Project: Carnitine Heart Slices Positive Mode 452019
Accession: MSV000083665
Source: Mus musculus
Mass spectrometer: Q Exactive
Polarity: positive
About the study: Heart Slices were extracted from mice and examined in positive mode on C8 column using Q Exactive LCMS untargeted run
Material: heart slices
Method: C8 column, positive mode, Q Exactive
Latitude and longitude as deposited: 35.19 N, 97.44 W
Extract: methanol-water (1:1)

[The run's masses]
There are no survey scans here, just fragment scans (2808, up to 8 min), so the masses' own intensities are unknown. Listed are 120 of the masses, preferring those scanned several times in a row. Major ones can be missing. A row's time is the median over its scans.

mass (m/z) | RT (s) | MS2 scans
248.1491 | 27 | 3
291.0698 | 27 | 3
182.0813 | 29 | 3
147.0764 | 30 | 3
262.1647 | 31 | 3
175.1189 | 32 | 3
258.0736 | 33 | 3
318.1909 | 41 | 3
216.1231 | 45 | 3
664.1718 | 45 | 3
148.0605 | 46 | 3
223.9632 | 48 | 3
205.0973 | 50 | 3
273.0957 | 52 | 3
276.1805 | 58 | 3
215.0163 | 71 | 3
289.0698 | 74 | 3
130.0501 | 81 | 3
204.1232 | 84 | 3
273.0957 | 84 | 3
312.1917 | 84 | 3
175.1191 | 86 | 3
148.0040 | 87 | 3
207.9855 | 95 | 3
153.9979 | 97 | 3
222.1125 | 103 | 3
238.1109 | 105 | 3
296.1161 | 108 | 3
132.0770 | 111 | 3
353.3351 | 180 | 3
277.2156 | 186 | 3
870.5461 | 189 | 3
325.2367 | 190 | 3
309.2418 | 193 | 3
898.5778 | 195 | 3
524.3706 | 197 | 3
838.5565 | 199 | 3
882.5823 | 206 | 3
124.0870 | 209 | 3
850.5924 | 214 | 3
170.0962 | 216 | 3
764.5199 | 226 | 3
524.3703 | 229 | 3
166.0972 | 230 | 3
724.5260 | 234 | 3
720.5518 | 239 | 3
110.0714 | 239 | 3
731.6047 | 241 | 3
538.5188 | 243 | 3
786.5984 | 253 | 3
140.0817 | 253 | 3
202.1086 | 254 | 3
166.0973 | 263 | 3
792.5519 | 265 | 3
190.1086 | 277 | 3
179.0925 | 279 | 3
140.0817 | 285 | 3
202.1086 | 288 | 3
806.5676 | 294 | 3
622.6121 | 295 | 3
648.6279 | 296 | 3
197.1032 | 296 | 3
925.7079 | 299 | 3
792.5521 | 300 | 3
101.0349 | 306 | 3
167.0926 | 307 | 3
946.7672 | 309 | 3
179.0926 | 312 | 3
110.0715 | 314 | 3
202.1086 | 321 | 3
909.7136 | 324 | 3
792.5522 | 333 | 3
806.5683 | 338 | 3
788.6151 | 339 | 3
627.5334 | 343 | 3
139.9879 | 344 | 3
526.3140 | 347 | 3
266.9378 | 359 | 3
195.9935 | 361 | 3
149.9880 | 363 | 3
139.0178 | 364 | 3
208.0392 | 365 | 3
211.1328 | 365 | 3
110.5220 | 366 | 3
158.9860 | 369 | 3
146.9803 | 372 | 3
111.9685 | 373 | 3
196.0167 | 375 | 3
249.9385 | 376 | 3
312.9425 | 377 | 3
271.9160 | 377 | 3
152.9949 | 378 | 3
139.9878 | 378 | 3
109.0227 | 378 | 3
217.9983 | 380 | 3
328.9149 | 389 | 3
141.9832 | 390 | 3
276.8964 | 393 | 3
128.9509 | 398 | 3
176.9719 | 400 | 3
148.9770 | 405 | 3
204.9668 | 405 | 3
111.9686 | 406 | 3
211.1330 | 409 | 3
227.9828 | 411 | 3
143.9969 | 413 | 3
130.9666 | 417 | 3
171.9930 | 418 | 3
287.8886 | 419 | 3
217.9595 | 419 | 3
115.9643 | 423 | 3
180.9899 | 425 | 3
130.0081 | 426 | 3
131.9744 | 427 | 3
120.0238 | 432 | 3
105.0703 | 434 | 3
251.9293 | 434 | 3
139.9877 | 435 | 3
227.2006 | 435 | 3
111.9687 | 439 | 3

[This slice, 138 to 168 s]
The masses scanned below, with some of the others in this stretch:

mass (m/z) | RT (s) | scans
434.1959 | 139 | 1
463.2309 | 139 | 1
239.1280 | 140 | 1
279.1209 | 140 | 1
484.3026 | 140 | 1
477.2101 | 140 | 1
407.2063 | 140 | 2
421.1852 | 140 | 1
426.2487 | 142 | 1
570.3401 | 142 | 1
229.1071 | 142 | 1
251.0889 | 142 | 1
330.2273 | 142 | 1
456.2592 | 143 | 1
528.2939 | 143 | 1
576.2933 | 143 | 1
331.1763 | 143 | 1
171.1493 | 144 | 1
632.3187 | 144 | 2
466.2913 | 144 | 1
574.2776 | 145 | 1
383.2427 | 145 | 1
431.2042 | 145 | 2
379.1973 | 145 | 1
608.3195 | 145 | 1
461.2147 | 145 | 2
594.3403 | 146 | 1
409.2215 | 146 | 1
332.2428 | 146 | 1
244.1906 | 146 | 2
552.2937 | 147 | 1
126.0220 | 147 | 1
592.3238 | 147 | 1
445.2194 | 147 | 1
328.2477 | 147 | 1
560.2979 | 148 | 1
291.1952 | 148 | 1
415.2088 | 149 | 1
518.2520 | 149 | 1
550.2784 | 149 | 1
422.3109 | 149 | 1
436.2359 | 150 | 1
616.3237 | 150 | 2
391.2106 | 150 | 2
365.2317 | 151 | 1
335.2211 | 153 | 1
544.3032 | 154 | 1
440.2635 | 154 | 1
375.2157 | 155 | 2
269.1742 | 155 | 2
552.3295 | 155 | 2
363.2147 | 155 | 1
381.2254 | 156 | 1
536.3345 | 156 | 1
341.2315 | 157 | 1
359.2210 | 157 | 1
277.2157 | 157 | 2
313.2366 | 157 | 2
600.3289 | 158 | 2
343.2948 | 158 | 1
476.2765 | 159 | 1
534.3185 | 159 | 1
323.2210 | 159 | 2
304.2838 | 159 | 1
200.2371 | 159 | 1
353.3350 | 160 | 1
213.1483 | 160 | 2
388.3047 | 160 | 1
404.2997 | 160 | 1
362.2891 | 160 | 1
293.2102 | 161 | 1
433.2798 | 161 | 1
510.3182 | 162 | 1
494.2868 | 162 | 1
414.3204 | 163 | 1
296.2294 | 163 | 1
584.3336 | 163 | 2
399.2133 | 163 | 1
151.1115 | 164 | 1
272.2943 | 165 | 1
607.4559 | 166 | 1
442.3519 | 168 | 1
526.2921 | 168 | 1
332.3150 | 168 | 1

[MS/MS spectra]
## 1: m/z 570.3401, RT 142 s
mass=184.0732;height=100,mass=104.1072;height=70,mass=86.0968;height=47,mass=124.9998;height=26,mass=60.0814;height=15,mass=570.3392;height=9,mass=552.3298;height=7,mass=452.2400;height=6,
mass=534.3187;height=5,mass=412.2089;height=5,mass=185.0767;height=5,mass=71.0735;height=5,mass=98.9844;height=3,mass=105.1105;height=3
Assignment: Tentatively the lipid LPC 18:1;O3 (C26H52NO10P, [M+H]+). This scan alone may not settle the call. Confidence 0.88.
Assigned peaks:
- 570.3392 C26H53NO10P+ (precursor)
- 552.3298 C26H51NO9P+
- 534.3187 C26H49NO8P+
- 452.2400 C20H39NO8P+
- 412.2089 C17H35NO8P+
- 184.0732 C5H15NO4P+
- 124.9998 C2H6O4P+
- 104.1072 C5H14NO+
- 86.0968 C5H12N+
- 60.0814 C3H10N+

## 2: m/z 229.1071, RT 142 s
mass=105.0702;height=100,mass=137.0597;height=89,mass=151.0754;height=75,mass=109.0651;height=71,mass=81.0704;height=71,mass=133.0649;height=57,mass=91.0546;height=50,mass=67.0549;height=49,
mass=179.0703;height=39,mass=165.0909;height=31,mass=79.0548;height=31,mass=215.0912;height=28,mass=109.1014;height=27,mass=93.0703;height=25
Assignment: Mass differences fit CH2O2 + H2O to 165.0909, C6H10O5 to 67.0549. Fragments with one fitting formula: 109.1014 C8H13+, 105.0702 C8H9+, 93.0703 C7H9+, 91.0546 C7H7+, 81.0704 C6H9+, 79.0548 C6H7+, 67.0549 C5H7+. No formula scored well. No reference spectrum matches.

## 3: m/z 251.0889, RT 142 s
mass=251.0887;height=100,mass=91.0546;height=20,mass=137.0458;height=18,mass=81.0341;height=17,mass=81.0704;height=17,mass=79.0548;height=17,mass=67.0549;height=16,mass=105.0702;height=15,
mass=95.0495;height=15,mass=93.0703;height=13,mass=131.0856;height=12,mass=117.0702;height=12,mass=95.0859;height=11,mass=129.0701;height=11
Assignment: Ion C11H16NaO5+, likely [M+Na]+ of C11H16O5; structure open. This ion alone may not settle the call. Confidence 0.85.
Assigned peaks:
- 251.0887 C11H16NaO5+ (precursor)
- 137.0458 C4H9O5+
- 131.0856 C10H11+
- 129.0701 C10H9+
- 117.0702 C9H9+
- 105.0702 C8H9+
- 95.0859 C7H11+
- 95.0495 C6H7O+
- 93.0703 C7H9+
- 91.0546 C7H7+
- 81.0704 C6H9+
- 81.0341 C5H5O+
- 79.0548 C6H7+
- 67.0549 C5H7+

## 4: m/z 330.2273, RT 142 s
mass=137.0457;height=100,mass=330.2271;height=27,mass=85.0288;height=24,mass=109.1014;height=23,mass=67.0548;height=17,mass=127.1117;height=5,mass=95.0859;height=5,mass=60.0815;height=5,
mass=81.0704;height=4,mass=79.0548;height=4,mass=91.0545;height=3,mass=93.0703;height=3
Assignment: Tentative composition C17H32NO5+. The call may need more than this one scan. Confidence 0.50.
Assigned peaks:
- 330.2271 C17H32NO5+ (precursor)
- 137.0457 C4H9O5+
- 127.1117 C8H15O+
- 109.1014 C8H13+
- 95.0859 C7H11+
- 85.0288 C4H5O2+
- 81.0704 C6H9+
- 67.0548 C5H7+

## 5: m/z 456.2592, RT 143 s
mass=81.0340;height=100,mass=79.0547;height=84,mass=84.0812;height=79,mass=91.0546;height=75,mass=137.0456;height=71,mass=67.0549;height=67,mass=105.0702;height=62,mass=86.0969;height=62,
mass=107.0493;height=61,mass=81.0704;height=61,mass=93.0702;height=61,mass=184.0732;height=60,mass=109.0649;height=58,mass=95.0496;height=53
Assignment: Tentative formulas, best first: C23H38NO8+ 0.60. If C23H38NO8+: peaks explained: 137.0456 C4H9O5+, 109.0649 C7H9O+, 107.0493 C7H7O+, 105.0702 C8H9+, 95.0496 C6H7O+, 93.0702 C7H9+, 91.0546 C7H7+, 81.0704 C6H9+, 81.0340 C5H5O+, 79.0547 C6H7+, 67.0549 C5H7+. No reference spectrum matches.

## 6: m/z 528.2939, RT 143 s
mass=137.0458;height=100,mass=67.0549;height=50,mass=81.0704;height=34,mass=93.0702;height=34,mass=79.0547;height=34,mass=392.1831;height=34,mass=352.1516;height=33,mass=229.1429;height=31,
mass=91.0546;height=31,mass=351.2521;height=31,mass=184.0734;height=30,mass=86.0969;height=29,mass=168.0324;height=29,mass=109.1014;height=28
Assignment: Fragments with one fitting formula: 109.1014 C8H13+, 93.0702 C7H9+, 91.0546 C7H7+, 86.0969 C5H12N+, 81.0704 C6H9+, 79.0547 C6H7+, 67.0549 C5H7+. No formula scored well. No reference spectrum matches.

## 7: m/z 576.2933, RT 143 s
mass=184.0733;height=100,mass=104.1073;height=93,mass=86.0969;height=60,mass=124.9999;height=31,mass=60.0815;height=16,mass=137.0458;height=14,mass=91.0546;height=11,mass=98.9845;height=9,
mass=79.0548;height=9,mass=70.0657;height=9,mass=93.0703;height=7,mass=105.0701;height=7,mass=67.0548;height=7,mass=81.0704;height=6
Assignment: Tentative formulas, best first: C27H47NO10P+ 0.77; C32H43NNaO7+ 0.11. If right, neutral C27H46NO10P, [M+H]+. If C27H47NO10P+: peaks explained: 184.0733 C5H15NO4P+, 137.0458 C4H9O5+, 124.9999 C2H6O4P+, 105.0701 C8H9+, 104.1073 C5H14NO+, 98.9845 H4O4P+, 93.0703 C7H9+, 91.0546 C7H7+, 86.0969 C5H12N+, 81.0704 C6H9+, 79.0548 C6H7+, 70.0657 C4H8N+, 67.0548 C5H7+, 60.0815 C3H10N+. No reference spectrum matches.

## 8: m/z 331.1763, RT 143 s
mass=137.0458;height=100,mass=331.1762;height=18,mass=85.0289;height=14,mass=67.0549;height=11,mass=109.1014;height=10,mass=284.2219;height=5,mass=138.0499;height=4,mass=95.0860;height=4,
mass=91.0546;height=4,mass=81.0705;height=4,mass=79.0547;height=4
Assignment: Fragments with one fitting formula: 109.1014 C8H13+, 85.0289 C4H5O2+, 67.0549 C5H7+. Tentative formulas, best first: C17H23N4O3+ 0.45; C16H27O7+ 0.17. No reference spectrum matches.

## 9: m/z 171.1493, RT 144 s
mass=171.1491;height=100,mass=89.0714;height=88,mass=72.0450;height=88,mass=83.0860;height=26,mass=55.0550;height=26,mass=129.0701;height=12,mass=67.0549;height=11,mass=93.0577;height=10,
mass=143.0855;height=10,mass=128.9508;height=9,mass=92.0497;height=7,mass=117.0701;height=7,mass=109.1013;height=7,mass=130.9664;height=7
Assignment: Ion C9H19N2O+, likely [M+H]+ of C9H18N2O; structure open. This scan alone may not settle the call. Confidence 0.87.
Assigned peaks:
- 171.1491 C9H19N2O+ (precursor)
- 109.1013 C8H13+
- 93.0577 C6H7N+•
- 92.0497 C6H6N+
- 89.0714 C3H9N2O+
- 83.0860 C6H11+
- 72.0450 C3H6NO+
- 67.0549 C5H7+
- 55.0550 C4H7+

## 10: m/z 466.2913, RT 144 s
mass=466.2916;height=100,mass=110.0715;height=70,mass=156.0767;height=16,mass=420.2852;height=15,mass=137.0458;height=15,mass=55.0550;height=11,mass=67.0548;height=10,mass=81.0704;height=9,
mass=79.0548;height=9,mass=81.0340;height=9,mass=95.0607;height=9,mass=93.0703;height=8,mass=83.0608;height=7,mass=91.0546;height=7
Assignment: Tentative composition C22H45NO7P+. The call may need more than this one scan.

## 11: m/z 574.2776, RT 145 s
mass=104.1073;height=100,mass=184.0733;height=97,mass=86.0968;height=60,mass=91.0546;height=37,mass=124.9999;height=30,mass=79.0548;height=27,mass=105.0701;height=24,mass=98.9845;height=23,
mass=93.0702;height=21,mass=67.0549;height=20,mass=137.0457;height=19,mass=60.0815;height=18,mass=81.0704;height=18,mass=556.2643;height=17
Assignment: Tentative formulas, best first: C27H45NO10P+ 0.78; C32H41NNaO7+ 0.15. If C27H45NO10P+: assigned ions: 184.0733 C5H15NO4P+, 137.0457 C4H9O5+, 124.9999 C2H6O4P+, 105.0701 C8H9+, 104.1073 C5H14NO+, 98.9845 H4O4P+, 93.0702 C7H9+, 91.0546 C7H7+, 86.0968 C5H12N+, 81.0704 C6H9+, 79.0548 C6H7+, 67.0549 C5H7+, 60.0815 C3H10N+. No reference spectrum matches.

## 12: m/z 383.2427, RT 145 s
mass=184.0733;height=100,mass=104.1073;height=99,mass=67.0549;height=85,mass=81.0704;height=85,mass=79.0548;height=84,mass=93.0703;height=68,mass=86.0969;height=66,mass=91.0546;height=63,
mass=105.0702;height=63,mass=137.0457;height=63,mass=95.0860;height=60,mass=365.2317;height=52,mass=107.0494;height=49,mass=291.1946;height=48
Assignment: Fragments with one fitting formula: 105.0702 C8H9+, 104.1073 C5H14NO+, 95.0860 C7H11+, 93.0703 C7H9+, 91.0546 C7H7+, 86.0969 C5H12N+, 81.0704 C6H9+, 79.0548 C6H7+, 67.0549 C5H7+. No formula scored well. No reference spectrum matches.

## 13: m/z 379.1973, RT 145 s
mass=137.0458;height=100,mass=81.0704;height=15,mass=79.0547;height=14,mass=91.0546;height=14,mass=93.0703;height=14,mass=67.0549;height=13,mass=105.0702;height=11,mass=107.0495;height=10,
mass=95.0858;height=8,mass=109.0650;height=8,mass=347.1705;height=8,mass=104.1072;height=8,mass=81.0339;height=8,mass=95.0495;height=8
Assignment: Fragments with one fitting formula: 105.0702 C8H9+, 104.1072 C5H14NO+, 95.0858 C7H11+, 93.0703 C7H9+, 91.0546 C7H7+, 81.0704 C6H9+, 81.0339 C5H5O+, 79.0547 C6H7+, 67.0549 C5H7+. Tentative formulas, best first: C18H27N4O5+ 0.12. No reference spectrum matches.

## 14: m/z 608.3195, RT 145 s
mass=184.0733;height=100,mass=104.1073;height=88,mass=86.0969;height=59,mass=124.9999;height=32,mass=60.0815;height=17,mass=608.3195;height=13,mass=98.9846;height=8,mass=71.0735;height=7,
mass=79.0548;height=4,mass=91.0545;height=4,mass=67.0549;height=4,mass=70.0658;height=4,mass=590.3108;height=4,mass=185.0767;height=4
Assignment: Tentative formulas, best first: C28H51NO11P+ 0.77; C33H47NNaO8+ 0.22. If right, neutral C28H50NO11P, [M+H]+. If C28H51NO11P+: fragment formulas: 590.3108 C28H49NO10P+, 184.0733 C5H15NO4P+, 124.9999 C2H6O4P+, 104.1073 C5H14NO+, 98.9846 H4O4P+, 91.0545 C7H7+, 86.0969 C5H12N+, 79.0548 C6H7+, 70.0658 C4H8N+, 67.0549 C5H7+, 60.0815 C3H10N+. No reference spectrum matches.

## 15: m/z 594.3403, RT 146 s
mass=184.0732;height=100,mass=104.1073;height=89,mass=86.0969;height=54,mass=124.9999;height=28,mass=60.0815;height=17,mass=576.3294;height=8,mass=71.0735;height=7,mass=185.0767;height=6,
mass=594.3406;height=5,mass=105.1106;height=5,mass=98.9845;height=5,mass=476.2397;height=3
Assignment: Tentative formulas, best first: C28H53NO10P+ 0.75; C33H49NNaO7+ 0.11. If right, neutral C28H52NO10P, [M+H]+. If C28H53NO10P+: assigned ions: 576.3294 C28H51NO9P+, 184.0732 C5H15NO4P+, 124.9999 C2H6O4P+, 104.1073 C5H14NO+, 98.9845 H4O4P+, 86.0969 C5H12N+, 60.0815 C3H10N+. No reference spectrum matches.

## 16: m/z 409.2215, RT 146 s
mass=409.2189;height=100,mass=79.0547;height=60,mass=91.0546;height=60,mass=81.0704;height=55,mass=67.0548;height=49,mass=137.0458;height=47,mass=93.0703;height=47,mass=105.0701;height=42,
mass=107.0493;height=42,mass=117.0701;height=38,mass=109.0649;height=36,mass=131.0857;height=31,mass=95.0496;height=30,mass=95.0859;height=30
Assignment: Fragments with one fitting formula: 131.0857 C10H11+, 117.0701 C9H9+, 105.0701 C8H9+, 95.0859 C7H11+, 95.0496 C6H7O+, 93.0703 C7H9+, 91.0546 C7H7+, 81.0704 C6H9+, 79.0547 C6H7+, 67.0548 C5H7+. No formula scored well. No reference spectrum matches.

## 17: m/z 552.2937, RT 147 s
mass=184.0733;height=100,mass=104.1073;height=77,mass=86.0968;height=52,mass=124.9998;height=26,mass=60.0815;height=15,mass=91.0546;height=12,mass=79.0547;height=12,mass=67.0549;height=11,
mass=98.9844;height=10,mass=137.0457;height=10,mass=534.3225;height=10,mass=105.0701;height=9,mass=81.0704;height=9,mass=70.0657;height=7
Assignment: Fragments with one fitting formula: 105.0701 C8H9+, 104.1073 C5H14NO+, 91.0546 C7H7+, 86.0968 C5H12N+, 81.0704 C6H9+, 79.0547 C6H7+, 70.0657 C4H8N+, 67.0549 C5H7+, 60.0815 C3H10N+. Tentative formulas, best first: C25H47NO10P+ 0.10. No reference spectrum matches.

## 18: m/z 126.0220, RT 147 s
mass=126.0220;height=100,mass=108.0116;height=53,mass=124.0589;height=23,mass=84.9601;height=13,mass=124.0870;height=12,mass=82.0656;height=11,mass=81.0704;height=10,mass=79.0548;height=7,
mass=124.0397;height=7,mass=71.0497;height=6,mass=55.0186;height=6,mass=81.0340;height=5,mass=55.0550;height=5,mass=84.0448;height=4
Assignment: C2H7NO3S, seen as [M+H]+; assigned to Taurine, NCCS(=O)(=O)O.

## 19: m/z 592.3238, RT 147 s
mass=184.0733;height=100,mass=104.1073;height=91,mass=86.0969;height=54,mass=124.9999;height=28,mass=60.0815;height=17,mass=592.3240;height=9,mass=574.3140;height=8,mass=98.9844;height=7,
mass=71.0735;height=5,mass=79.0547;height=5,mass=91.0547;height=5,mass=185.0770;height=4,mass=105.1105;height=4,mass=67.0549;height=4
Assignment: Elutes with scan 1, and the two masses fit one molecule, C26H52NO10P, as [M+H]+ there and [M+Na]+ here. Going by this scan only: Tentatively 2-(prostaglandin H2)-glycero-3-phosphocholine, CCCCCC(O)C=CC1C2CC(OO2)C1CC=CCCCC(=O)OC(CO)COP(=O)([O-])OCC[N+](C)(C)C or a related isomer (C28H50NO10P, [M+H]+). Confidence 0.52. Likely class: Fatty Acyls.
Candidates for C28H50NO10P [M+H]+, with the chance of each:
- 2-(prostaglandin H2)-glycero-3-phosphocholine, CCCCCC(O)C=CC1C2CC(OO2)C1CC=CCCCC(=O)OC(CO)COP(=O)([O-])OCC[N+](C)(C)C, p=17%
- 2-(prostaglandin E2)-glycero-3-phosphocholine, CCCCCC(O)C=CC1C(O)CC(=O)C1CC=CCCCC(=O)OC(CO)COP(=O)([O-])OCC[N+](C)(C)C, p=12%
- none of these, p=71%
Assigned peaks:
- 592.3240 C28H51NO10P+ (precursor)
- 574.3140 C28H49NO9P+
- 184.0733 C5H15NO4P+
- 124.9999 C2H6O4P+
- 104.1073 C5H14NO+
- 98.9844 H4O4P+
- 91.0547 C7H7+
- 86.0969 C5H12N+
- 79.0547 C6H7+
- 60.0815 C3H10N+

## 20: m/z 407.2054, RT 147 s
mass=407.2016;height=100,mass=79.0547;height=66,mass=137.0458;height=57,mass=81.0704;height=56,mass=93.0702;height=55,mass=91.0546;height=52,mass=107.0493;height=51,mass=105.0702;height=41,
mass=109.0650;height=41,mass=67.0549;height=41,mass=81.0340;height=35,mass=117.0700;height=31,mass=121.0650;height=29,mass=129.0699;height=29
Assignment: Fragments with one fitting formula: 129.0699 C10H9+, 117.0700 C9H9+, 105.0702 C8H9+, 93.0702 C7H9+, 91.0546 C7H7+, 81.0704 C6H9+, 81.0340 C5H5O+, 79.0547 C6H7+, 67.0549 C5H7+. No formula scored well. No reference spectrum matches.

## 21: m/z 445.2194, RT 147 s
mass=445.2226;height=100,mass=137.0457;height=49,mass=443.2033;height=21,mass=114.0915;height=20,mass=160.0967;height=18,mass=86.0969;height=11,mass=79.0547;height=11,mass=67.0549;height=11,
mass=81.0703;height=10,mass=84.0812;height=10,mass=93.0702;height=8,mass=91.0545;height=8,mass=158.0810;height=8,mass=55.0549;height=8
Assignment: Fragments with one fitting formula: 93.0702 C7H9+, 91.0545 C7H7+, 86.0969 C5H12N+, 84.0812 C5H10N+, 81.0703 C6H9+, 79.0547 C6H7+, 67.0549 C5H7+, 55.0549 C4H7+. No formula scored well. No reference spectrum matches.

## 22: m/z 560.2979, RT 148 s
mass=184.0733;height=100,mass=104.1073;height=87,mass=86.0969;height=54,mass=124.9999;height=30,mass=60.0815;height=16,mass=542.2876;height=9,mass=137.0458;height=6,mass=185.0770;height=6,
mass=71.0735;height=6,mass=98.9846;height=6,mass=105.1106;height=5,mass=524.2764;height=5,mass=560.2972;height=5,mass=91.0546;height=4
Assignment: Tentative formulas, best first: C27H47NO9P+ 0.85. If right, neutral C27H46NO9P, [M+H]+. If C27H47NO9P+: assigned product ions: 542.2876 C27H45NO8P+, 524.2764 C27H43NO7P+, 184.0733 C5H15NO4P+, 137.0458 C4H9O5+, 124.9999 C2H6O4P+, 104.1073 C5H14NO+, 98.9846 H4O4P+, 86.0969 C5H12N+, 60.0815 C3H10N+. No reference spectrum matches.

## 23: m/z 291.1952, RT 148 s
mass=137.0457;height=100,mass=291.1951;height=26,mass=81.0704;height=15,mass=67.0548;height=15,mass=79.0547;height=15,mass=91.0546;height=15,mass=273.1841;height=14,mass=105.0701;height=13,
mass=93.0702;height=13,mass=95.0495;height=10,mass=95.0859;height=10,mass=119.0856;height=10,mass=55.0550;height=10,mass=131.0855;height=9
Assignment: Composition C18H27O3+; not identified further. Confidence 0.99.
Assigned peaks:
- 291.1951 C18H27O3+ (precursor)
- 273.1841 C18H25O2+
- 131.0855 C10H11+
- 119.0856 C9H11+
- 105.0701 C8H9+
- 95.0859 C7H11+
- 95.0495 C6H7O+
- 93.0702 C7H9+
- 91.0546 C7H7+
- 81.0704 C6H9+
- 79.0547 C6H7+
- 67.0548 C5H7+
- 55.0550 C4H7+

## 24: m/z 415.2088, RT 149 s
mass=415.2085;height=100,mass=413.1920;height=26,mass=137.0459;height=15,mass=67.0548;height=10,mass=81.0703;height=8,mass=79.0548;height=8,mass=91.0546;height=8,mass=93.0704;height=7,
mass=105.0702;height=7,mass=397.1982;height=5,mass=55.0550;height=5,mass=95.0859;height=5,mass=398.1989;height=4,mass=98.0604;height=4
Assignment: Fragments with one fitting formula: 105.0702 C8H9+, 95.0859 C7H11+, 93.0704 C7H9+, 91.0546 C7H7+, 81.0703 C6H9+, 79.0548 C6H7+, 67.0548 C5H7+, 55.0550 C4H7+. No formula scored well. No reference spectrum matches.

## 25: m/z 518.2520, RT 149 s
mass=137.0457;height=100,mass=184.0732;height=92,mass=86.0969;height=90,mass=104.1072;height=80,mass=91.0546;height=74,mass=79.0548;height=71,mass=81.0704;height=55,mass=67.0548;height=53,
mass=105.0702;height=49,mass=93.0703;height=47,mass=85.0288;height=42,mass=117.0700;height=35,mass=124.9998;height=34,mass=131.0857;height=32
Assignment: Fragments with one fitting formula: 131.0857 C10H11+, 117.0700 C9H9+, 105.0702 C8H9+, 104.1072 C5H14NO+, 93.0703 C7H9+, 91.0546 C7H7+, 86.0969 C5H12N+, 85.0288 C4H5O2+, 81.0704 C6H9+, 79.0548 C6H7+, 67.0548 C5H7+. Tentative formulas, best first: C24H41NO9P+ 0.14. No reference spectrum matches.

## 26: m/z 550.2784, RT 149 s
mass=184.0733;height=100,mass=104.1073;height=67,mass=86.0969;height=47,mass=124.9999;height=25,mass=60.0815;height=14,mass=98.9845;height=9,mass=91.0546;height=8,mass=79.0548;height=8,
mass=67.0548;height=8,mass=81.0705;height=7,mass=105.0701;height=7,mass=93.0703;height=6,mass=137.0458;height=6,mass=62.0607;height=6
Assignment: Tentative formulas, best first: C25H45NO10P+ 0.78. If right, neutral C25H44NO10P, [M+H]+. If C25H45NO10P+: fragment formulas: 184.0733 C5H15NO4P+, 137.0458 C4H9O5+, 124.9999 C2H6O4P+, 105.0701 C8H9+, 104.1073 C5H14NO+, 98.9845 H4O4P+, 93.0703 C7H9+, 91.0546 C7H7+, 86.0969 C5H12N+, 81.0705 C6H9+, 79.0548 C6H7+, 67.0548 C5H7+, 62.0607 C2H8NO+, 60.0815 C3H10N+. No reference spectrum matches.

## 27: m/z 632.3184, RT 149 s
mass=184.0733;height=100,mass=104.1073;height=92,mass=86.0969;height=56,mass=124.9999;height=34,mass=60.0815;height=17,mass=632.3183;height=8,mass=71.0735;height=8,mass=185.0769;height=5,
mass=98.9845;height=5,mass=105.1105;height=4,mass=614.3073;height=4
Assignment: Fragments with one fitting formula: 104.1073 C5H14NO+, 86.0969 C5H12N+, 60.0815 C3H10N+. Tentative formulas, best first: C30H51NO11P+ 0.47; C35H47NNaO8+ 0.10. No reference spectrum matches.

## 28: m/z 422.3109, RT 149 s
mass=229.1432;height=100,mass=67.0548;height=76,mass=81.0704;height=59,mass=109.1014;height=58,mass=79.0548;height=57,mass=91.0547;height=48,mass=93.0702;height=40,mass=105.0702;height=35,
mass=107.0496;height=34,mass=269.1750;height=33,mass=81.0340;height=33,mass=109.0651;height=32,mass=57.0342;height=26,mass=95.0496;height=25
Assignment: Tentative formulas, best first: C21H44NO7+ 0.57. If C21H44NO7+: fragments: 229.1432 C12H21O4+, 109.1014 C8H13+, 109.0651 C7H9O+, 107.0496 C7H7O+, 105.0702 C8H9+, 95.0496 C6H7O+, 93.0702 C7H9+, 91.0547 C7H7+, 81.0704 C6H9+, 81.0340 C5H5O+, 79.0548 C6H7+, 67.0548 C5H7+, 57.0342 C3H5O+. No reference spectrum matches.

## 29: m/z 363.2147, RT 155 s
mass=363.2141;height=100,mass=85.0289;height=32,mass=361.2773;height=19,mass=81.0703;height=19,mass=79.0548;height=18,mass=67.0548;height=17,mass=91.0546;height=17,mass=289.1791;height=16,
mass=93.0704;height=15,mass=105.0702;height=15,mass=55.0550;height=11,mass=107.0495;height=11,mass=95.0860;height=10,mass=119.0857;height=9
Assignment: Fragments with one fitting formula: 119.0857 C9H11+, 105.0702 C8H9+, 95.0860 C7H11+, 93.0704 C7H9+, 91.0546 C7H7+, 85.0289 C4H5O2+, 81.0703 C6H9+, 79.0548 C6H7+, 67.0548 C5H7+, 55.0550 C4H7+. No formula scored well. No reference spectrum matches.

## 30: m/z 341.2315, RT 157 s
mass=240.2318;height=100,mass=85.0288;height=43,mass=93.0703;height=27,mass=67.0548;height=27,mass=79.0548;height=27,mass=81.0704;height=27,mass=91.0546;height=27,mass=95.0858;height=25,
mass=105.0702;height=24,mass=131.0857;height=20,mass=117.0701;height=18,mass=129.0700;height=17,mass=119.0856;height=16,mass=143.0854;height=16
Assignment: Composition C19H33O5+; not identified further. This ion alone may not settle the call. Confidence 0.96.
Assigned peaks:
- 143.0854 C11H11+
- 131.0857 C10H11+
- 129.0700 C10H9+
- 119.0856 C9H11+
- 117.0701 C9H9+
- 105.0702 C8H9+
- 95.0858 C7H11+
- 93.0703 C7H9+
- 91.0546 C7H7+
- 85.0288 C4H5O2+
- 81.0704 C6H9+
- 79.0548 C6H7+
- 67.0548 C5H7+

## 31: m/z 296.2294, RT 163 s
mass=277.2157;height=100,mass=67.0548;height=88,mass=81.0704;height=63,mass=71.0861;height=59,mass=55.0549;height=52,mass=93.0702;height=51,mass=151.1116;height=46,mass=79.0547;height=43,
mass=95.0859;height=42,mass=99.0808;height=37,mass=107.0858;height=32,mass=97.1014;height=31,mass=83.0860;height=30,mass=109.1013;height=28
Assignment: Ion C18H31O3+, likely [M+H]+ of C18H30O3; structure open. Confidence 0.74. Likely class: Fatty Acyls. The selected precursor is its M+1 isotope peak.

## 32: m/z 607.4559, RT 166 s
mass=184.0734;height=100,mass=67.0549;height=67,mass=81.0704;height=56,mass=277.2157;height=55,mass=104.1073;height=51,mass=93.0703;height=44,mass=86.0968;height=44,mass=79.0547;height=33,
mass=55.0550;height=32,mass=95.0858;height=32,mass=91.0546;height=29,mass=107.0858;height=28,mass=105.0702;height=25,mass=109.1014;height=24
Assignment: Fragments with one fitting formula: 109.1014 C8H13+, 107.0858 C8H11+, 105.0702 C8H9+, 104.1073 C5H14NO+, 95.0858 C7H11+, 93.0703 C7H9+, 91.0546 C7H7+, 86.0968 C5H12N+, 81.0704 C6H9+, 79.0547 C6H7+, 67.0549 C5H7+, 55.0550 C4H7+. No formula scored well. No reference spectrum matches.

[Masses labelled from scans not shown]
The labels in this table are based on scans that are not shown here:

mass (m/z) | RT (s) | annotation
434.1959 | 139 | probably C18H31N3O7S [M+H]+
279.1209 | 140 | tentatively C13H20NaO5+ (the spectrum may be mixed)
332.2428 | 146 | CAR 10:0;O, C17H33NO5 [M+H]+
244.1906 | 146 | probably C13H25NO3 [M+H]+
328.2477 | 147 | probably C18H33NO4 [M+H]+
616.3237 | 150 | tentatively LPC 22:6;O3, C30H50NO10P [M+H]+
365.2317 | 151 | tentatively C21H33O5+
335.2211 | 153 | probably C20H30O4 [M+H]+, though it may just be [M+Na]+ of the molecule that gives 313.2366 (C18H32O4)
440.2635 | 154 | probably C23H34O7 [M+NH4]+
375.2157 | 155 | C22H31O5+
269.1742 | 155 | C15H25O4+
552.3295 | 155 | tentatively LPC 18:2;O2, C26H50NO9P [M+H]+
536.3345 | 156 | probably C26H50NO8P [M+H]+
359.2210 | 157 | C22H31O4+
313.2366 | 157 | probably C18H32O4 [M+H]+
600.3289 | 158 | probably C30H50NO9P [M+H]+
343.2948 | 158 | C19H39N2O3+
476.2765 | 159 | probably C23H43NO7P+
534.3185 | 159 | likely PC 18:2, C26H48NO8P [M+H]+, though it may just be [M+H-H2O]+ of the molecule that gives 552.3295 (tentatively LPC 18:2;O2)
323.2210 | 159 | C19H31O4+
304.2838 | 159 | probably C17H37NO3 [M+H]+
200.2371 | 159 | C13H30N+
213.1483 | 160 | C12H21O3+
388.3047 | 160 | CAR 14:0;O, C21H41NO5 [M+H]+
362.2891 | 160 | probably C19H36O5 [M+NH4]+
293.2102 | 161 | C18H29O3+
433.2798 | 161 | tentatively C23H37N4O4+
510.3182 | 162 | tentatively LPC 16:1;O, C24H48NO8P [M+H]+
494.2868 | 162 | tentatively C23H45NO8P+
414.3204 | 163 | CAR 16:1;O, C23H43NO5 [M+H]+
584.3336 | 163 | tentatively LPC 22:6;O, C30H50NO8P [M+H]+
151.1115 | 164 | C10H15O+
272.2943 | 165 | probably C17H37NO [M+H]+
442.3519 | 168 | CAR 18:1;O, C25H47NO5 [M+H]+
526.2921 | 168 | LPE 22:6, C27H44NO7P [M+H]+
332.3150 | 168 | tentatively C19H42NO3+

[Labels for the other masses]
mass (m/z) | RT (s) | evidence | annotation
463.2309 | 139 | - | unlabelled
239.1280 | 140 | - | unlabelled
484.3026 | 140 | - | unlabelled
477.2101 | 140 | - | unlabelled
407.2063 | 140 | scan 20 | unlabelled
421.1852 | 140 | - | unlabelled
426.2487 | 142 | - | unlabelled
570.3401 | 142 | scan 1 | tentatively LPC 18:1;O3, C26H52NO10P [M+H]+
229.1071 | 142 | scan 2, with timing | probably [M+H]+ of the molecule that gives 251.0889 (C11H16O5)
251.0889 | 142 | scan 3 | probably C11H16O5 [M+Na]+
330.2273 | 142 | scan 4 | tentatively C17H32NO5+
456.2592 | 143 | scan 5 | unlabelled
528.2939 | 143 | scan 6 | unlabelled
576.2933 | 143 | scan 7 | unlabelled
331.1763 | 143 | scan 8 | unlabelled
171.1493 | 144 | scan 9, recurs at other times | probably C9H18N2O [M+H]+ (perhaps background, or a peak's tail)
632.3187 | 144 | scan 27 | unlabelled
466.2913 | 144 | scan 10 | tentatively C22H45NO7P+
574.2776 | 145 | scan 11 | unlabelled
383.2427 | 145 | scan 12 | unlabelled
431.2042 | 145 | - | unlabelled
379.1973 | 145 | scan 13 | unlabelled
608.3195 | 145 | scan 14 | unlabelled
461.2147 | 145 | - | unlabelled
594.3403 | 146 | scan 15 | unlabelled
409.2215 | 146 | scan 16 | unlabelled
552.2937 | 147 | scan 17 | unlabelled
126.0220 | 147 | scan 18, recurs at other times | likely Taurine, C2H7NO3S [M+H]+ (perhaps background, or a peak's tail)
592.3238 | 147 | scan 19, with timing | tentatively 2-(prostaglandin H2)-glycero-3-phosphocholine or an isomer, C28H50NO10P [M+H]+, though it may just be [M+Na]+ of the molecule that gives 570.3401 (tentatively LPC 18:1;O3)
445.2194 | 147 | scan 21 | unlabelled
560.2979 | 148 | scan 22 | unlabelled
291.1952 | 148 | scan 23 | C18H27O3+
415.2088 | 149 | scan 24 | unlabelled
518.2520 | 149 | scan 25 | unlabelled
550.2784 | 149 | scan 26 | unlabelled
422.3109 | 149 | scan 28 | unlabelled
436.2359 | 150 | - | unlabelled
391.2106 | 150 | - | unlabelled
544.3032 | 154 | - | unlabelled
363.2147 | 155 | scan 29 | unlabelled
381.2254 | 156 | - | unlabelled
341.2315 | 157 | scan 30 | probably C19H33O5+
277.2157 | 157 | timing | probably [M+H-2H2O]+ of the molecule that gives 313.2366 (C18H32O4)
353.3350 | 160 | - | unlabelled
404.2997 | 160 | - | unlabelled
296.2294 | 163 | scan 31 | perhaps an isotope peak of C18H31O3+
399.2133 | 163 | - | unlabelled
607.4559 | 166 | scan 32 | unlabelled

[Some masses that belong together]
- At 142 s, 2 masses probably come from one molecule, C11H16O5: 251.0889 [M+Na]+ and 229.1071 [M+H]+.
- At 157 s, 2 masses probably come from one molecule, C18H32O4: 313.2366 [M+H]+ and 277.2157 [M+H-2H2O]+.